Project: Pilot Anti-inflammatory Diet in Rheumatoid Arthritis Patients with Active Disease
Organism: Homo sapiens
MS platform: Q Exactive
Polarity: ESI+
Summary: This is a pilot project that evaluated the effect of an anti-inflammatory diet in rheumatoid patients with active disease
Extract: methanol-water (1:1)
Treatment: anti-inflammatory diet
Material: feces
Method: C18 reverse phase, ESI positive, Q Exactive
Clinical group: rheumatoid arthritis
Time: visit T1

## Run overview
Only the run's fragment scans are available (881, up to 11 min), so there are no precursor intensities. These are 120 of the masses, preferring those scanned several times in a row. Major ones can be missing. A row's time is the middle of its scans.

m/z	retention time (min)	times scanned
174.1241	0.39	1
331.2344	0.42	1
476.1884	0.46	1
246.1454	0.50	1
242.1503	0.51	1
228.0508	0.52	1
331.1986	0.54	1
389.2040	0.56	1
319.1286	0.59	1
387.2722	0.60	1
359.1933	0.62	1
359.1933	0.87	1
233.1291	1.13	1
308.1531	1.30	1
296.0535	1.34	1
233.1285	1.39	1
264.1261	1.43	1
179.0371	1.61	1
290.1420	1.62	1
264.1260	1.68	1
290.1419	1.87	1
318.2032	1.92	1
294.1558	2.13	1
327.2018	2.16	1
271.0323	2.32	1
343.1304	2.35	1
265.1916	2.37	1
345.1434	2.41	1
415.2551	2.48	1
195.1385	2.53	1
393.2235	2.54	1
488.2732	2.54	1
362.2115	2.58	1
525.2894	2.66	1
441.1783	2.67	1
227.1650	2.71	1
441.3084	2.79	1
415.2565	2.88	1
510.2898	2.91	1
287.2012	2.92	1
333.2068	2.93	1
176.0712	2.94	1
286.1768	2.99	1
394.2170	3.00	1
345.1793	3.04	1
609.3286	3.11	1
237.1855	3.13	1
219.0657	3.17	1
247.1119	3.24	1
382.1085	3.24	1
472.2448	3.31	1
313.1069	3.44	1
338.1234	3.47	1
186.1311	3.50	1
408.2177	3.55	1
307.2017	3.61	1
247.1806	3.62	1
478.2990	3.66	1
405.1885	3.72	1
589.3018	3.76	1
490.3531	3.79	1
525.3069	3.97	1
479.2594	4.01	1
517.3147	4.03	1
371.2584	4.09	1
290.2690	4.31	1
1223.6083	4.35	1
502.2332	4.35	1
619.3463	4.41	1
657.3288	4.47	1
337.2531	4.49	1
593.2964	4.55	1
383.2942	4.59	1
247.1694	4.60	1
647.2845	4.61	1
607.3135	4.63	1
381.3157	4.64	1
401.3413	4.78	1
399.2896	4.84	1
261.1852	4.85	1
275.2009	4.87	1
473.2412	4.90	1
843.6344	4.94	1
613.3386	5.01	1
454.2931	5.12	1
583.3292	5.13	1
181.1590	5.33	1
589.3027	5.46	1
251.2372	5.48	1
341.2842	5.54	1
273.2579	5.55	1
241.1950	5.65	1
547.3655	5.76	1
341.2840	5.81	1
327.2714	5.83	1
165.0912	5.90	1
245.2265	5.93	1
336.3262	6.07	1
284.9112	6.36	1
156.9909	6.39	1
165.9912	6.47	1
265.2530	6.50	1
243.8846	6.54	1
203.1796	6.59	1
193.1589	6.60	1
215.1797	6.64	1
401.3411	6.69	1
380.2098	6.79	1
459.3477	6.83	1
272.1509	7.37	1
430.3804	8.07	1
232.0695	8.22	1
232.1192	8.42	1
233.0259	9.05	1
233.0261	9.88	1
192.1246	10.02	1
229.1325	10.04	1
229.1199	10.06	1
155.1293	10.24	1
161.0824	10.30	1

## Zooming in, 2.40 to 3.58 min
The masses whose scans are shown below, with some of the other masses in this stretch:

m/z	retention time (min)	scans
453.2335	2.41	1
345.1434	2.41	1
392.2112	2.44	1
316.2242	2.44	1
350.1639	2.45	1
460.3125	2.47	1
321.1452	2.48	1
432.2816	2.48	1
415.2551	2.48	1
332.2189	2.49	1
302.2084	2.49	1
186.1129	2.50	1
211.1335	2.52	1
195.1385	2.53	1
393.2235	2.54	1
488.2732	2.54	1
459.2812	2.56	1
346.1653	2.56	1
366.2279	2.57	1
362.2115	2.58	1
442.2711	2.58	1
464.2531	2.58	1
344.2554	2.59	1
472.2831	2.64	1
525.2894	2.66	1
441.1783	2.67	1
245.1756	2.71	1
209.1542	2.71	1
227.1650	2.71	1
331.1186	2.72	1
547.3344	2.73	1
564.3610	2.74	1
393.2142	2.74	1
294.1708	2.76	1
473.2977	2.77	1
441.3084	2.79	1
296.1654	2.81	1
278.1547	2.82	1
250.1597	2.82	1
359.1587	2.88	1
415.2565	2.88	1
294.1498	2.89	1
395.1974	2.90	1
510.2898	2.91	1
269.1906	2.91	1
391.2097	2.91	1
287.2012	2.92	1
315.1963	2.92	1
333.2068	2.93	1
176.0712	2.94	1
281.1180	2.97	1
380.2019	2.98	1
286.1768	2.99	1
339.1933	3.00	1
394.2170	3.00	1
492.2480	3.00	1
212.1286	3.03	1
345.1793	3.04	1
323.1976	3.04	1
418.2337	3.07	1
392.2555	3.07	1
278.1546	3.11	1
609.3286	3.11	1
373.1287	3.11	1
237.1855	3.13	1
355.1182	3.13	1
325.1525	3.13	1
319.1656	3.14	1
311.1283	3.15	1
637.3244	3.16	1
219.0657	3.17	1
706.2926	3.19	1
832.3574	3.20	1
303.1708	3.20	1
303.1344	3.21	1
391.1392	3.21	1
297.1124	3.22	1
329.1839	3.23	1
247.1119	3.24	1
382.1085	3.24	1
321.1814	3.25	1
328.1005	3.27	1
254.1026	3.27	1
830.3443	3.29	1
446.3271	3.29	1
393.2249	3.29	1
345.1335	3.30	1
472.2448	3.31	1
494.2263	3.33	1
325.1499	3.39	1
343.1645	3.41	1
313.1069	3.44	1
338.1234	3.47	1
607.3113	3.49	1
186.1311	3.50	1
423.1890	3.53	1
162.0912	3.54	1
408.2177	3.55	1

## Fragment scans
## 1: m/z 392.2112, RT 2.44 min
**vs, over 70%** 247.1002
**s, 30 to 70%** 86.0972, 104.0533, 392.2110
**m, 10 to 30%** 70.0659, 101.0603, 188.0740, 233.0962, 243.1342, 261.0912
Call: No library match. No formula scored well. Fragments with one fitting formula: 101.0603 C5H9O2+, 86.0972 C5H12N+, 70.0659 C4H8N+. Possible markers: 86.0972 (leucine or isoleucine immonium), 70.0659 (proline immonium).

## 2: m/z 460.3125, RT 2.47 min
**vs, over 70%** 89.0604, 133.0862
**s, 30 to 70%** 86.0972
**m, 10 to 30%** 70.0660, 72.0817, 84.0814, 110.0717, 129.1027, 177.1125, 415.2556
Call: Tentative composition C20H46NO10+. (p = 0.88).
Assigned peaks:
m/z 89.0604 C4H9O2+
m/z 133.0862 C6H13O3+
m/z 177.1125 C8H17O4+
m/z 415.2556 C18H39O10+ (loss of C2H7N)

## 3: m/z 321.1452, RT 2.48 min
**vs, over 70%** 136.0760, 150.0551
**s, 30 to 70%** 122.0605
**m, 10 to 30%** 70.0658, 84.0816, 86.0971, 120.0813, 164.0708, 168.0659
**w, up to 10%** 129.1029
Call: Tentative composition C16H21N2O5+. (p = 0.56).
Chance of each structure for C16H20N2O5 [M+H]+:
CC1=C(O)C(=CO)C(CO)=CN1Cc1cnc(C)c(O)c1CO (7%)
Cc1ncc(Cc2nc(C)c(O)c(CO)c2CO)c(CO)c1O (4%)
Cc1ncc(CO)c(Cc2nc(C)c(O)c(CO)c2CO)c1O (4%)
CC1=C(O)C(=CO)C(CO)=CN1Cc1c(CO)cnc(C)c1O (3%)
not listed (82%)
Assigned peaks:
m/z 70.0658 C4H8N+
m/z 84.0816 C5H10N+
m/z 86.0971 C5H12N+
m/z 120.0813 C8H10N+
m/z 122.0605 C7H8NO+
m/z 129.1029 C6H13N2O+
m/z 136.0760 C8H10NO+
m/z 150.0551 C8H8NO2+
m/z 164.0708 C9H10NO2+
m/z 168.0659 C8H10NO3+

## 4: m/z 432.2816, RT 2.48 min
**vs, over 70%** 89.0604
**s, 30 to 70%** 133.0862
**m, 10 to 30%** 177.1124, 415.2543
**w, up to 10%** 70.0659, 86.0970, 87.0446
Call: [M+NH4]+ of C18H38O10, probably Nonaethylene glycol, OCCOCCOCCOCCOCCOCCOCCOCCOCCO. (p = 0.87).
Chance of each structure for C18H38O10 [M+NH4]+:
Nonaethylene glycol, OCCOCCOCCOCCOCCOCCOCCOCCOCCO (87%)
not listed (13%)
Assigned peaks:
m/z 87.0446 C4H7O2+
m/z 89.0604 C4H9O2+
m/z 133.0862 C6H13O3+
m/z 177.1124 C8H17O4+
m/z 415.2543 C18H39O10+ (loss of NH3)

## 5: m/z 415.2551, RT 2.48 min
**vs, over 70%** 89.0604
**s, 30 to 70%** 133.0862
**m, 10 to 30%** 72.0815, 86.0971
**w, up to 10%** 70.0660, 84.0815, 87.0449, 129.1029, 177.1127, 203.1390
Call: Appears at about the same time as scan 4, and together they fit one molecule, C18H38O10, as [M+NH4]+ there and [M+H]+ here. Without that clue: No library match. Ranked ion formulas (unconfirmed): C19H35N4O6+ 0.17. Fragments with one fitting formula: 133.0862 C6H13O3+, 129.1029 C6H13N2O+, 89.0604 C4H9O2+, 86.0971 C5H12N+, 84.0815 C5H10N+, 72.0815 C4H10N+, 70.0660 C4H8N+. Possible markers: 133.0862 (polyethylene glycol unit), 89.0604 (polyethylene glycol unit), 86.0971 (leucine or isoleucine immonium).

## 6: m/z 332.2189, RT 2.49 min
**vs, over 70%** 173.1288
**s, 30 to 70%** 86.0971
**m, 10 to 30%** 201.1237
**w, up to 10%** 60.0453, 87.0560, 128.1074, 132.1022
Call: C15H30N3O5+; most likely C15H29N3O5 as [M+H]+. No structure assigned. (p = 1.00).
Chance of each structure for C15H29N3O5 [M+H]+:
Ser-Ile-Ile, CCC(C)C(NC(=O)C(NC(=O)C(N)CO)C(C)CC)C(=O)O (16%)
Ser-Ile-Leu, CCC(C)C(NC(=O)C(N)CO)C(=O)NC(CC(C)C)C(=O)O (10%)
Ser-Leu-Leu, CC(C)CC(NC(=O)C(CC(C)C)NC(=O)C(N)CO)C(=O)O (4%)
Ser-Leu-Ile, CCC(C)C(NC(=O)C(CC(C)C)NC(=O)C(N)CO)C(=O)O (4%)
not listed (66%)
Assigned peaks:
m/z 60.0453 C2H6NO+
m/z 86.0971 C5H12N+
m/z 87.0560 C3H7N2O+
m/z 128.1074 C7H14NO+
m/z 132.1022 C6H14NO2+
m/z 173.1288 C8H17N2O2+
m/z 201.1237 C9H17N2O3+

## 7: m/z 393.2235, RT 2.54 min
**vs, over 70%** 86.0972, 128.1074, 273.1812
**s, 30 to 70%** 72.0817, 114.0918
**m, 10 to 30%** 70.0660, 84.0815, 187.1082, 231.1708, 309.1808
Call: C17H33N2O8+; most likely C17H32N2O8 as [M+H]+. No structure assigned. (p = 0.85).
Assigned peaks:
m/z 70.0660 C4H8N+
m/z 72.0817 C4H10N+
m/z 84.0815 C5H10N+
m/z 86.0972 C5H12N+
m/z 114.0918 C6H12NO+
m/z 128.1074 C7H14NO+
m/z 187.1082 C8H15N2O3+
m/z 231.1708 C11H23N2O3+
m/z 273.1812 C13H25N2O4+
m/z 309.1808 C16H25N2O4+

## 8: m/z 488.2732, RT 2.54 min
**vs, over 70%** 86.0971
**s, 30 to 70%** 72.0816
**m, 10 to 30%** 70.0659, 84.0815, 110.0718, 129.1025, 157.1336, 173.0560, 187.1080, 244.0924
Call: Tentative composition C26H38N3O6+. This scan alone may not settle the call. (p = 0.63).
Assigned peaks:
m/z 70.0659 C4H8N+
m/z 72.0816 C4H10N+
m/z 84.0815 C5H10N+
m/z 86.0971 C5H12N+
m/z 110.0718 C5H8N3+
m/z 129.1025 C6H13N2O+
m/z 157.1336 C8H17N2O+
m/z 173.0560 C6H9N2O4+
m/z 187.1080 C8H15N2O3+
m/z 244.0924 C9H14N3O5+

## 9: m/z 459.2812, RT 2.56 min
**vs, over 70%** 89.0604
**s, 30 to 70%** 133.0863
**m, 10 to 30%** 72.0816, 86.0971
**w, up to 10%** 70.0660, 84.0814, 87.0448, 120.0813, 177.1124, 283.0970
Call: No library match. Ranked ion formulas (unconfirmed): C21H39N4O7+ 0.12. Fragments with one fitting formula: 133.0863 C6H13O3+, 89.0604 C4H9O2+, 87.0448 C4H7O2+, 86.0971 C5H12N+, 84.0814 C5H10N+, 72.0816 C4H10N+, 70.0660 C4H8N+. Possible markers: 133.0863 (polyethylene glycol unit), 89.0604 (polyethylene glycol unit).

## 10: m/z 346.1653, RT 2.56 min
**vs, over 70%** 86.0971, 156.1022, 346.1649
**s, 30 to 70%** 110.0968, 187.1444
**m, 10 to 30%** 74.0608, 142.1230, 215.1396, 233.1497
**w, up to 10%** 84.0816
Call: Tentative composition C19H24NO5+. (p = 0.54).
Assigned peaks:
m/z 74.0608 C3H8NO+
m/z 84.0816 C5H10N+
m/z 86.0971 C5H12N+
m/z 110.0968 C7H12N+
m/z 142.1230 C8H16NO+
m/z 156.1022 C8H14NO2+
m/z 346.1649 C19H24NO5+ precursor

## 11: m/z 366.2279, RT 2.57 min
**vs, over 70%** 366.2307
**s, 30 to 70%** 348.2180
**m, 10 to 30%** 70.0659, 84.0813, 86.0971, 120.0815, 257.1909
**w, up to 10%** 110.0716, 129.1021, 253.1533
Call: Tentative composition C20H32NO5+. (p = 0.80).
Assigned peaks:
m/z 70.0659 C4H8N+
m/z 84.0813 C5H10N+
m/z 86.0971 C5H12N+
m/z 120.0815 C8H10N+
m/z 257.1909 C18H25O+
m/z 348.2180 C20H30NO4+ (loss of H2O)
m/z 366.2307 C20H32NO5+ precursor

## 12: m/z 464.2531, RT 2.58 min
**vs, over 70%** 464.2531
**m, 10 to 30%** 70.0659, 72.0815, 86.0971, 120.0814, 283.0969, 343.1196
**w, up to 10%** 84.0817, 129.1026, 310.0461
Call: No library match. No formula scored well. Fragments with one fitting formula: 129.1026 C6H13N2O+, 120.0814 C8H10N+, 86.0971 C5H12N+, 84.0817 C5H10N+, 72.0815 C4H10N+, 70.0659 C4H8N+. Possible markers: 120.0814 (phenylalanine immonium), 86.0971 (leucine or isoleucine immonium), 84.0817 (lysine or pipecolate immonium).

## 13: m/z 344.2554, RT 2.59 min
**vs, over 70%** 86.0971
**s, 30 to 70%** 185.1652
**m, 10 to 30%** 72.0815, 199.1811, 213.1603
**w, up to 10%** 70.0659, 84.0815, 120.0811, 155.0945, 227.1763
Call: Tentatively Val-Leu-Ile, CCC(C)C(NC(=O)C(CC(C)C)NC(=O)C(N)C(C)C)C(=O)O or a related isomer (C17H33N3O4, [M+H]+). (p = 0.51).
Assigned peaks:
m/z 70.0659 C4H8N+
m/z 72.0815 C4H10N+
m/z 86.0971 C5H12N+
m/z 185.1652 C10H21N2O+
m/z 199.1811 C11H23N2O+
m/z 213.1603 C11H21N2O2+
m/z 227.1763 C12H23N2O2+

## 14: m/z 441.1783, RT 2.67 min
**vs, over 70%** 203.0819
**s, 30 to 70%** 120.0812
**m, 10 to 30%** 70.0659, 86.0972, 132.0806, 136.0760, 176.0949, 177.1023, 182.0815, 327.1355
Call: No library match. Ranked ion formulas (unconfirmed): C22H25N4O6+ 0.20. Fragments with one fitting formula: 136.0760 C8H10NO+, 132.0806 C9H10N+, 120.0812 C8H10N+, 86.0972 C5H12N+, 70.0659 C4H8N+. Possible markers: 136.0760 (tyrosine immonium), 120.0812 (phenylalanine immonium), 86.0972 (leucine or isoleucine immonium).

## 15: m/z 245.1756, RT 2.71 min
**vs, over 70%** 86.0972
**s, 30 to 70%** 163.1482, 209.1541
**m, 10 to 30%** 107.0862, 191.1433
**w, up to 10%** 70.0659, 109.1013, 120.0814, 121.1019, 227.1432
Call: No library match. No formula scored well. Mass differences fit 2 H2O to 209.1541, 3 H2O to 191.1433. Fragments with one fitting formula: 120.0814 C8H10N+, 109.1013 C8H13+, 86.0972 C5H12N+, 70.0659 C4H8N+. Possible markers: 86.0972 (leucine or isoleucine immonium).

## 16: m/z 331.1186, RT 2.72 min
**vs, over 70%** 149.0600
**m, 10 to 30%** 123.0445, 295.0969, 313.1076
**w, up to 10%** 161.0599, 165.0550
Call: C18H19O6+; most likely C18H18O6 as [M+H]+. No structure assigned. (p = 0.99). Likely class: Furanoid lignans.
Chance of each structure for C18H18O6 [M+H]+:
3,4-bis[(3,4-dihydroxyphenyl)methyl]oxolan-2-one, O=C1OCC(Cc2ccc(O)c(O)c2)C1Cc1ccc(O)c(O)c1 (13%)
O=C1OCC(Cc2cc(O)cc(O)c2)C1Cc1cc(O)cc(O)c1 (in silico) (6%)
not listed (81%)
Assigned peaks:
m/z 123.0445 C7H7O2+
m/z 149.0600 C9H9O2+
m/z 161.0599 C10H9O2+
m/z 165.0550 C9H9O3+
m/z 295.0969 C18H15O4+ (loss of 2 H2O)
m/z 313.1076 C18H17O5+ (loss of H2O)

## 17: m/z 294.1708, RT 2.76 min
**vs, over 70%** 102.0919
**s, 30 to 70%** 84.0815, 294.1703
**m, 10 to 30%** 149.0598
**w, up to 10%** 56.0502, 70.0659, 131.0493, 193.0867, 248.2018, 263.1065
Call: Ion formula C16H24NO4+; adduct and structure open. (p = 1.00).
Assigned peaks:
m/z 70.0659 C4H8N+
m/z 84.0815 C5H10N+
m/z 102.0919 C5H12NO+
m/z 149.0598 C9H9O2+
m/z 193.0867 C11H13O3+
m/z 294.1703 C16H24NO4+ precursor

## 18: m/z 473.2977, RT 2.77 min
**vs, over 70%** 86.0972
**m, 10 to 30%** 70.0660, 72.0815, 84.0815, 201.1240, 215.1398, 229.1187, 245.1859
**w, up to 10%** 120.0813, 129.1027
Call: C22H41N4O7+; most likely C22H40N4O7 as [M+H]+. No structure assigned. (p = 0.97).
Assigned peaks:
m/z 70.0660 C4H8N+
m/z 72.0815 C4H10N+
m/z 84.0815 C5H10N+
m/z 86.0972 C5H12N+
m/z 120.0813 C8H10N+
m/z 129.1027 C6H13N2O+
m/z 201.1240 C9H17N2O3+
m/z 215.1398 C10H19N2O3+
m/z 229.1187 C10H17N2O4+
m/z 245.1859 C12H25N2O3+

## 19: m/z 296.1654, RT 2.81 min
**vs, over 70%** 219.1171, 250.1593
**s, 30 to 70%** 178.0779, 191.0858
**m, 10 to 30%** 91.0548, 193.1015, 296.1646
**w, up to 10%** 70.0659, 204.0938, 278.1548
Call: C19H22NO2+; most likely C19H21NO2 as [M+H]+. No structure assigned. (p = 0.99).
Chance of each structure for C19H21NO2 [M+H]+:
CNCCCC1(C(=O)O)c2ccccc2Cc2ccccc21 (in silico) (8%)
CNCCCC12OC(c3ccccc31)C(O)c1ccccc12 (6%)
not listed (86%)
Assigned peaks:
m/z 70.0659 C4H8N+
m/z 91.0548 C7H7+
m/z 178.0779 C14H10+•
m/z 191.0858 C15H11+
m/z 193.1015 C15H13+
m/z 219.1171 C17H15+ (loss of C2H7NO2)
m/z 250.1593 C18H20N+ (loss of CH2O2)
m/z 278.1548 C19H20NO+ (loss of H2O)
m/z 296.1646 C19H22NO2+ precursor

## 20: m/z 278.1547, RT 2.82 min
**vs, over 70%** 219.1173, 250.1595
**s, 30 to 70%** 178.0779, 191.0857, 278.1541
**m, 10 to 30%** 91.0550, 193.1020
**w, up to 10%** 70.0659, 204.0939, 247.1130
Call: Elutes with scan 19, and the two masses fit one molecule, C19H21NO2, as [M+H]+ there and [M+H-H2O]+ here. The ion is then C19H20NO+.
Assigned peaks:
m/z 70.0659 C4H8N+
m/z 91.0550 C7H7+
m/z 178.0779 C14H10+•
m/z 191.0857 C15H11+ (loss of C4H9NO)
m/z 193.1020 C15H13+ (loss of C4H7NO)
m/z 219.1173 C17H15+ (loss of C2H5NO)
m/z 247.1130 C18H15O+ (loss of CH5N)
m/z 250.1595 C18H20N+ (loss of CO)
m/z 278.1541 C19H20NO+ precursor

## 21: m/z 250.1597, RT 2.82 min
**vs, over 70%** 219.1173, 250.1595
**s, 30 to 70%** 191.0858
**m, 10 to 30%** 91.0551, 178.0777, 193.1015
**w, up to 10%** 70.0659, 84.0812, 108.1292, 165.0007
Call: Ion formula C18H20N+; adduct and structure open. (p = 1.00).
Assigned peaks:
m/z 70.0659 C4H8N+
m/z 84.0812 C5H10N+
m/z 91.0551 C7H7+
m/z 178.0777 C14H10+•
m/z 191.0858 C15H11+ (loss of C3H9N)
m/z 193.1015 C15H13+ (loss of C3H7N)
m/z 219.1173 C17H15+ (loss of CH5N)
m/z 250.1595 C18H20N+ precursor

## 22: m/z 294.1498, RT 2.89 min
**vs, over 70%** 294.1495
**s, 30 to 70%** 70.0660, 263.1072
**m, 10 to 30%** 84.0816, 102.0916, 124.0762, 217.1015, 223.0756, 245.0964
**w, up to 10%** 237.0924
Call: Tentative composition C19H20NO2+. (p = 0.79).
Assigned peaks:
m/z 70.0660 C4H8N+
m/z 84.0816 C5H10N+
m/z 102.0916 C5H12NO+
m/z 124.0762 C7H10NO+
m/z 217.1015 C17H13+ (loss of C2H7NO2)
m/z 223.0756 C15H11O2+ (loss of C4H9N)
m/z 237.0924 C16H13O2+ (loss of C3H7N)
m/z 245.0964 C18H13O+
m/z 263.1072 C18H15O2+ (loss of CH5N)
m/z 294.1495 C19H20NO2+ precursor

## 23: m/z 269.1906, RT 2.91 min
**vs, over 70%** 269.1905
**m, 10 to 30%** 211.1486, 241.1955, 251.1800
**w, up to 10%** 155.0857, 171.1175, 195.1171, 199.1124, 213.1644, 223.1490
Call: Ion formula C19H25O+; adduct and structure open. (p = 1.00).
Assigned peaks:
m/z 155.0857 C12H11+
m/z 171.1175 C13H15+ (loss of C6H10O)
m/z 195.1171 C15H15+ (loss of C4H10O)
m/z 199.1124 C14H15O+ (loss of C5H10)
m/z 211.1486 C16H19+ (loss of C3H6O)
m/z 213.1644 C16H21+ (loss of C3H4O)
m/z 223.1490 C17H19+ (loss of C2H6O)
m/z 241.1955 C18H25+ (loss of CO)
m/z 251.1800 C19H23+ (loss of H2O)
m/z 269.1905 C19H25O+ precursor

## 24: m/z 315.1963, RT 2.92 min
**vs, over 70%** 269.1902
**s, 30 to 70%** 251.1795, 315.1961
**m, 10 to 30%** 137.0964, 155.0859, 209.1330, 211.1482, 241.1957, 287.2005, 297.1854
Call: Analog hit: 7beta,18-Dihydroxykaurenolide | C=C1CC23CC1CCC2C1(C)CCCC2(CO)C(=O)OC(C21)C3O | [M+H]+ | delta -18.0106 | -H2O. That gives C20H27O3+. Treat the relationship as a lead only.
Assigned peaks:
m/z 155.0859 C12H11+
m/z 209.1330 C16H17+
m/z 211.1482 C16H19+
m/z 241.1957 C18H25+ (loss of C2H2O3)
m/z 251.1795 C19H23+ (loss of CH2O2 + H2O)
m/z 269.1902 C19H25O+ (loss of CH2O2)
m/z 287.2005 C19H27O2+ (loss of CO)
m/z 297.1854 C20H25O2+ (loss of H2O)
m/z 315.1961 C20H27O3+ precursor

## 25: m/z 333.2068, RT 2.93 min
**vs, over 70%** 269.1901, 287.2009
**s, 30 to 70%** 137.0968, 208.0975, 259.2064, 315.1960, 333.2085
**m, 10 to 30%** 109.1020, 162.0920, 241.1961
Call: C20H29O4+; most likely C20H28O4 as [M+H]+. No structure assigned. (p = 0.81).
Chance of each structure for C20H28O4 [M+H]+:
pinusolidic acid, C=C1CCC2C(C)(C(=O)O)CCCC2(C)C1CCC1=CCOC1=O (11%)
Gibberellin A12, C=C1CC23CC1CCC2C1(C)CCCC(C)(C(=O)O)C1C3C(=O)O (7%)
CC1CCC2C3(C)CCCC2(OC3=O)C1(C)CCC1=CC(=O)OC1 (3%)
not listed (79%)
Assigned peaks:
m/z 109.1020 C8H13+
m/z 137.0968 C9H13O+
m/z 241.1961 C18H25+ (loss of C2H4O4)
m/z 259.2064 C18H27O+ (loss of C2H2O3)
m/z 269.1901 C19H25O+ (loss of CH2O2 + H2O)
m/z 287.2009 C19H27O2+ (loss of CH2O2)
m/z 315.1960 C20H27O3+ (loss of H2O)
m/z 333.2085 C20H29O4+ precursor

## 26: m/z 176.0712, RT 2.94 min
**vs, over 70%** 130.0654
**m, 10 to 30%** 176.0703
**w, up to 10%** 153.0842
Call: C10H10NO2+; most likely C10H9NO2 as [M+H]+. No structure assigned. (p = 0.97).
Chance of each structure for C10H9NO2 [M+H]+:
Indole-3-acetic acid, O=C(O)Cc1c[nH]c2ccccc12 (27%)
not listed (73%)
Assigned peaks:
m/z 130.0654 C9H8N+ (loss of CH2O2)
m/z 176.0703 C10H10NO2+ precursor

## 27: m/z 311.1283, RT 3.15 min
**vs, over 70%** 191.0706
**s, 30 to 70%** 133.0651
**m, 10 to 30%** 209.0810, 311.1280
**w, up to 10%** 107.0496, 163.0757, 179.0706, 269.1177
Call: Ion formula C19H19O4+; adduct and structure open. (p = 0.99).
Assigned peaks:
m/z 107.0496 C7H7O+
m/z 133.0651 C9H9O+
m/z 163.0757 C10H11O2+
m/z 179.0706 C10H11O3+
m/z 191.0706 C11H11O3+
m/z 209.0810 C11H13O4+
m/z 269.1177 C17H17O3+ (loss of C2H2O)
m/z 311.1280 C19H19O4+ precursor

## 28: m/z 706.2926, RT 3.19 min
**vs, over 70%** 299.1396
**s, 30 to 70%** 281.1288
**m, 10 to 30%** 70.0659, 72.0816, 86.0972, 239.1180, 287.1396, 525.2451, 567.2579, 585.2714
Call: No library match. No formula scored well. Fragments with one fitting formula: 86.0972 C5H12N+, 72.0816 C4H10N+, 70.0659 C4H8N+. Possible markers: 86.0972 (leucine or isoleucine immonium), 70.0659 (proline immonium).

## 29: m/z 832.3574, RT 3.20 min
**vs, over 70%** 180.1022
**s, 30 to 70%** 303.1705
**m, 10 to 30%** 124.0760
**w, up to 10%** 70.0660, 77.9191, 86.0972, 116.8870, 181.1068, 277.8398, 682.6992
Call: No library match. No formula scored well. Fragments with one fitting formula: 124.0760 C7H10NO+, 70.0660 C4H8N+.

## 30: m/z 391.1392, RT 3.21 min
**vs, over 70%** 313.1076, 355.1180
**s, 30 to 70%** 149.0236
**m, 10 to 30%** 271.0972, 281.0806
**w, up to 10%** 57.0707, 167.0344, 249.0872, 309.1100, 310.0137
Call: C20H23O8+; most likely C20H22O8 as [M+H]+. No structure assigned. (p = 0.93).
Assigned peaks:
m/z 57.0707 C4H9+
m/z 149.0236 C8H5O3+
m/z 271.0972 C16H15O4+
m/z 281.0806 C17H13O4+
m/z 313.1076 C18H17O5+ (loss of C2H6O3)
m/z 355.1180 C20H19O6+ (loss of 2 H2O)

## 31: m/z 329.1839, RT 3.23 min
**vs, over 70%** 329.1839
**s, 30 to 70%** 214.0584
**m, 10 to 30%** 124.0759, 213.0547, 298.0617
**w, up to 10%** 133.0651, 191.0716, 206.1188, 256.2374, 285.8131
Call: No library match. No formula scored well. Fragments with one fitting formula: 124.0759 C7H10NO+.

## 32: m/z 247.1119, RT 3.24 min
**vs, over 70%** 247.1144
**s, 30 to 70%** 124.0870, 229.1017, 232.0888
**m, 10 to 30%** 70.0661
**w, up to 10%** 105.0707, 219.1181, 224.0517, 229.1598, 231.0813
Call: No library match. No formula scored well. Mass differences fit H2O to 229.1017, CO to 219.1181. Fragments with one fitting formula: 105.0707 C8H9+, 70.0661 C4H8N+. Possible markers: 70.0661 (proline immonium).

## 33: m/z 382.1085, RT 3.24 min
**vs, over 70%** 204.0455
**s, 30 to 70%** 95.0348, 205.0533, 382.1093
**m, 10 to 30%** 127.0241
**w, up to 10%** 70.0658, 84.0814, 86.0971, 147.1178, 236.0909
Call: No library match. Ranked ion formulas (unconfirmed): C19H21NNaO4S+ 0.23. Fragments with one fitting formula: 147.1178 C11H15+, 95.0348 C3H3N4+, 86.0971 C5H12N+, 84.0814 C5H10N+, 70.0658 C4H8N+.

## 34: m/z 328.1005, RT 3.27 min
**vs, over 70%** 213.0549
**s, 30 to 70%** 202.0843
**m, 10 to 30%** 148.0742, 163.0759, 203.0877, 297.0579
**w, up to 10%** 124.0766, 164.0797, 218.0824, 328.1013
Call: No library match. No formula scored well. Mass differences fit CH5N to 297.0579. Fragments with one fitting formula: 124.0766 C7H10NO+.

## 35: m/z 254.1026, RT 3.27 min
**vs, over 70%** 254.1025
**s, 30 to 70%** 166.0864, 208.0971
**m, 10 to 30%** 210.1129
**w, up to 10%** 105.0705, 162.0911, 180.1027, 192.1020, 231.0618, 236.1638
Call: C12H16NO5+; most likely C12H15NO5 as [M+H]+. No structure assigned. (p = 0.93).
Assigned peaks:
m/z 105.0705 C8H9+
m/z 162.0911 C10H12NO+ (loss of C2H4O4)
m/z 166.0864 C9H12NO2+ (loss of C3H4O3)
m/z 180.1027 C10H14NO2+ (loss of C2H2O3)
m/z 192.1020 C11H14NO2+ (loss of CH2O3)
m/z 208.0971 C11H14NO3+ (loss of CH2O2)
m/z 210.1129 C11H16NO3+ (loss of CO2)
m/z 254.1025 C12H16NO5+ precursor

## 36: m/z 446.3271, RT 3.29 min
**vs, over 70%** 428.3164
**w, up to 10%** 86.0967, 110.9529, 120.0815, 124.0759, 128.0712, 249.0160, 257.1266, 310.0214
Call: Ion formula C27H44NO4+; adduct and structure open. (p = 0.98).
Assigned peaks:
m/z 86.0967 C5H12N+
m/z 120.0815 C8H10N+
m/z 124.0759 C7H10NO+
m/z 128.0712 C6H10NO2+
m/z 428.3164 C27H42NO3+ (loss of H2O)

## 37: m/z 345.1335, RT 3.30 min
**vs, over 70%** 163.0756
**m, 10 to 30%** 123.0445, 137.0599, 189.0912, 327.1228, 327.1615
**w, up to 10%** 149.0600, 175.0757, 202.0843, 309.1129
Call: C19H21O6+; most likely C19H20O6 as [M+H]+. No structure assigned. (p = 0.82).
Assigned peaks:
m/z 123.0445 C7H7O2+
m/z 137.0599 C8H9O2+
m/z 163.0756 C10H11O2+
m/z 175.0757 C11H11O2+
m/z 189.0912 C12H13O2+
m/z 309.1129 C19H17O4+ (loss of 2 H2O)
m/z 327.1228 C19H19O5+ (loss of H2O)

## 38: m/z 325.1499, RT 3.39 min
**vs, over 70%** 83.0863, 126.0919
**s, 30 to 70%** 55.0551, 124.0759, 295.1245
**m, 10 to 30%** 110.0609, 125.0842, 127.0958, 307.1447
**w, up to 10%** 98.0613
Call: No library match. No formula scored well. Fragments with one fitting formula: 126.0919 C7H12NO+, 124.0759 C7H10NO+, 110.0609 C6H8NO+, 83.0863 C6H11+, 55.0551 C4H7+.

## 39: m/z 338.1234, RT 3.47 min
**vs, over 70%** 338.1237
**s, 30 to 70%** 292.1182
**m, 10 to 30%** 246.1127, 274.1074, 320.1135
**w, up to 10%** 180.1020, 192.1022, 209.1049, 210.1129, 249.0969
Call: C16H20NO7+; most likely C16H19NO7 as [M+H]+. No structure assigned. (p = 0.90).
Assigned peaks:
m/z 180.1020 C10H14NO2+
m/z 192.1022 C11H14NO2+
m/z 209.1049 C11H15NO3+•
m/z 210.1129 C11H16NO3+
m/z 246.1127 C14H16NO3+ (loss of C2H4O4)
m/z 249.0969 C10H17O7+ (loss of C6H3N)
m/z 274.1074 C15H16NO4+ (loss of CH2O2 + H2O)
m/z 292.1182 C15H18NO5+ (loss of CH2O2)
m/z 320.1135 C16H18NO6+ (loss of H2O)
m/z 338.1237 C16H20NO7+ precursor

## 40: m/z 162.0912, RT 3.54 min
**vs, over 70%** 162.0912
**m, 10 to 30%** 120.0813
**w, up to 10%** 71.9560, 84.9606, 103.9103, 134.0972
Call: C10H12NO+; most likely C10H11NO as [M+H]+. No structure assigned. (p = 0.89).
Chance of each structure for C10H11NO [M+H]+:
6-methyl-3,4-dihydro-1H-quinolin-2-one, Cc1ccc2c(c1)CCC(=O)N2 (6%)
2,4-dimethyl-5-[(1Z)-penta-1,3,4-trienyl]-1,3-oxazole, C=C=CC=Cc1oc(C)nc1C (5%)
1-(2-azabicyclo[5.2.0]nona-3,5,8-trien-2-yl)ethanone, CC(=O)N1C=CC=CC2C=CC21 (4%)
not listed (85%)
Assigned peaks:
m/z 120.0813 C8H10N+ (loss of C2H2O)
m/z 134.0972 C9H12N+ (loss of CO)
m/z 162.0912 C10H12NO+ precursor

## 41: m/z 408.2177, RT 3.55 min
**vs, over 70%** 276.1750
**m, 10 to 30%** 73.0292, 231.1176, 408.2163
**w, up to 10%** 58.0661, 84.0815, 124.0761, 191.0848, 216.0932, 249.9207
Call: The ion is best explained as C25H30NO4+.
Assigned peaks:
m/z 58.0661 C3H8N+
m/z 73.0292 C3H5O2+
m/z 84.0815 C5H10N+
m/z 124.0761 C7H10NO+
m/z 231.1176 C18H15+
m/z 276.1750 C20H22N+
m/z 408.2163 C25H30NO4+ precursor

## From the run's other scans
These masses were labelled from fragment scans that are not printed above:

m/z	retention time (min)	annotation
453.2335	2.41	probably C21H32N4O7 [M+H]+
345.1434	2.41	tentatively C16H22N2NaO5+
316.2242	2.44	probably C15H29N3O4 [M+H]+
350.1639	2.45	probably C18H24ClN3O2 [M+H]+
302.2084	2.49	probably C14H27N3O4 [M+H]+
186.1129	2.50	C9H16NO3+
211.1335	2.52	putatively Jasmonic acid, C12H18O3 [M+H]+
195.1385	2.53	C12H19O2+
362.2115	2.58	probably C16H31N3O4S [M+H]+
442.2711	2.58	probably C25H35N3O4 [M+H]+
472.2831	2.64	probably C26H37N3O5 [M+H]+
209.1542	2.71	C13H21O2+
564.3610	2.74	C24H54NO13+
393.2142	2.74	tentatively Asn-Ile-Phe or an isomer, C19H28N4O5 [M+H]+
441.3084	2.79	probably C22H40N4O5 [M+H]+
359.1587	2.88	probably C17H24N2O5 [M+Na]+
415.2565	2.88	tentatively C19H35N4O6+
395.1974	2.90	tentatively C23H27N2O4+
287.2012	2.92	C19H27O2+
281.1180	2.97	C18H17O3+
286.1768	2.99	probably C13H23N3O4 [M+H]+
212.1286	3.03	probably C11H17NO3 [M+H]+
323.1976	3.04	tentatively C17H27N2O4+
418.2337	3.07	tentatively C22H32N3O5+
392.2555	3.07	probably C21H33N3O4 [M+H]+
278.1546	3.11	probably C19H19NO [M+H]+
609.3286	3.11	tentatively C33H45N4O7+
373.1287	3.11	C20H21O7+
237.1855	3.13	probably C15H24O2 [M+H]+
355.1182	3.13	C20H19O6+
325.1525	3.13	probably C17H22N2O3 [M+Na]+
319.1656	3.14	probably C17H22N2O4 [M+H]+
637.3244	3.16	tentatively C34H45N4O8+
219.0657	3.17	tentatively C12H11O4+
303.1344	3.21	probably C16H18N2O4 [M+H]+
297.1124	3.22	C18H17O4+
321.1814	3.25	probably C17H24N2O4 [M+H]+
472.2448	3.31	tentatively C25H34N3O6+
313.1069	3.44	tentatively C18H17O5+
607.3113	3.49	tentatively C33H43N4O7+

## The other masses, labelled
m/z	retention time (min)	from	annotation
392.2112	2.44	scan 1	unknown
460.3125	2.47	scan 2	tentatively C20H46NO10+
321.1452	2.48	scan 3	tentatively C16H21N2O5+
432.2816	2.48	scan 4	likely Nonaethylene glycol, C18H38O10 [M+NH4]+, usually a lab contaminant
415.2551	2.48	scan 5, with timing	probably [M+H]+ of the molecule that gives 432.2816 (likely Nonaethylene glycol), usually a lab contaminant
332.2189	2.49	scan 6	probably C15H29N3O5 [M+H]+
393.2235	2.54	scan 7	probably C17H32N2O8 [M+H]+
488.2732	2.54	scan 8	tentatively C26H38N3O6+
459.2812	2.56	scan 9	unknown
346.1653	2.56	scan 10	tentatively C19H24NO5+
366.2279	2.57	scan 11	tentatively C20H32NO5+
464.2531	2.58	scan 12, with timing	probably [M+Na]+ of the molecule that gives 442.2711 (C25H35N3O4)
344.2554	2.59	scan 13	tentatively Val-Leu-Ile or an isomer, C17H33N3O4 [M+H]+
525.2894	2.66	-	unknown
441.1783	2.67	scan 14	unknown
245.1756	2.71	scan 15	unknown
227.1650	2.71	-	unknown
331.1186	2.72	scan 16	probably C18H18O6 [M+H]+
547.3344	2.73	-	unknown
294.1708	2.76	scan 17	C16H24NO4+
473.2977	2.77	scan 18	probably C22H40N4O7 [M+H]+
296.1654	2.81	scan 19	probably C19H21NO2 [M+H]+
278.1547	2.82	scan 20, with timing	probably [M+H-H2O]+ of the molecule that gives 296.1654 (C19H21NO2)
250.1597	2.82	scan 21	C18H20N+
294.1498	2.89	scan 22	tentatively C19H20NO2+
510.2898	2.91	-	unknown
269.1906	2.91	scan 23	C19H25O+
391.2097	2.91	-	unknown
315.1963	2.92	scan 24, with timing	probably [M+H-H2O]+ of the molecule that gives 333.2068 (C20H28O4)
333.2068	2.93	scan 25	probably C20H28O4 [M+H]+
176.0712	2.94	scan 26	probably C10H9NO2 [M+H]+
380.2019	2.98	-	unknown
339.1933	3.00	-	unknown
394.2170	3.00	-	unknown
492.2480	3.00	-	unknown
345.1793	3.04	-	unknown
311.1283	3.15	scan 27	C19H19O4+
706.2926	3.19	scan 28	unknown
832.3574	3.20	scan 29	unknown
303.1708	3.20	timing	probably [M+H]+ of the molecule that gives 325.1525 (C17H22N2O3)
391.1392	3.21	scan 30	probably C20H22O8 [M+H]+
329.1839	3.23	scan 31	unknown
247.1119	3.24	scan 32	unknown
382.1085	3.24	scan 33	unknown
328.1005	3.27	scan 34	unknown
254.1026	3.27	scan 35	probably C12H15NO5 [M+H]+
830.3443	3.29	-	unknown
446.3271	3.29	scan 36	C27H44NO4+
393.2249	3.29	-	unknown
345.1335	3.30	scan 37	probably C19H20O6 [M+H]+
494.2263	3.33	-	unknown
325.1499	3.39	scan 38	unknown
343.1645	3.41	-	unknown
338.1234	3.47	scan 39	probably C16H19NO7 [M+H]+
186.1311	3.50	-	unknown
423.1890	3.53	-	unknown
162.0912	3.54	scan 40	probably C10H11NO [M+H]+
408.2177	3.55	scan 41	C25H30NO4+

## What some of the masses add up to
- At 2.48 min, 2 masses probably come from one molecule, likely Nonaethylene glycol (C18H38O10), usually a lab contaminant: 432.2816 [M+NH4]+ and 415.2551 [M+H]+.
- At 2.58 min, 2 masses probably come from one molecule, C25H35N3O4: 442.2711 [M+H]+ and 464.2531 [M+Na]+.
- At 2.81 min, 2 masses probably come from one molecule, C19H21NO2: 296.1654 [M+H]+ and 278.1547 [M+H-H2O]+.
- At 2.93 min, 2 masses probably come from one molecule, C20H28O4: 333.2068 [M+H]+ and 315.1963 [M+H-H2O]+.
- At 3.13 min, 2 masses probably come from one molecule, C17H22N2O3: 325.1525 [M+Na]+ and 303.1708 [M+H]+.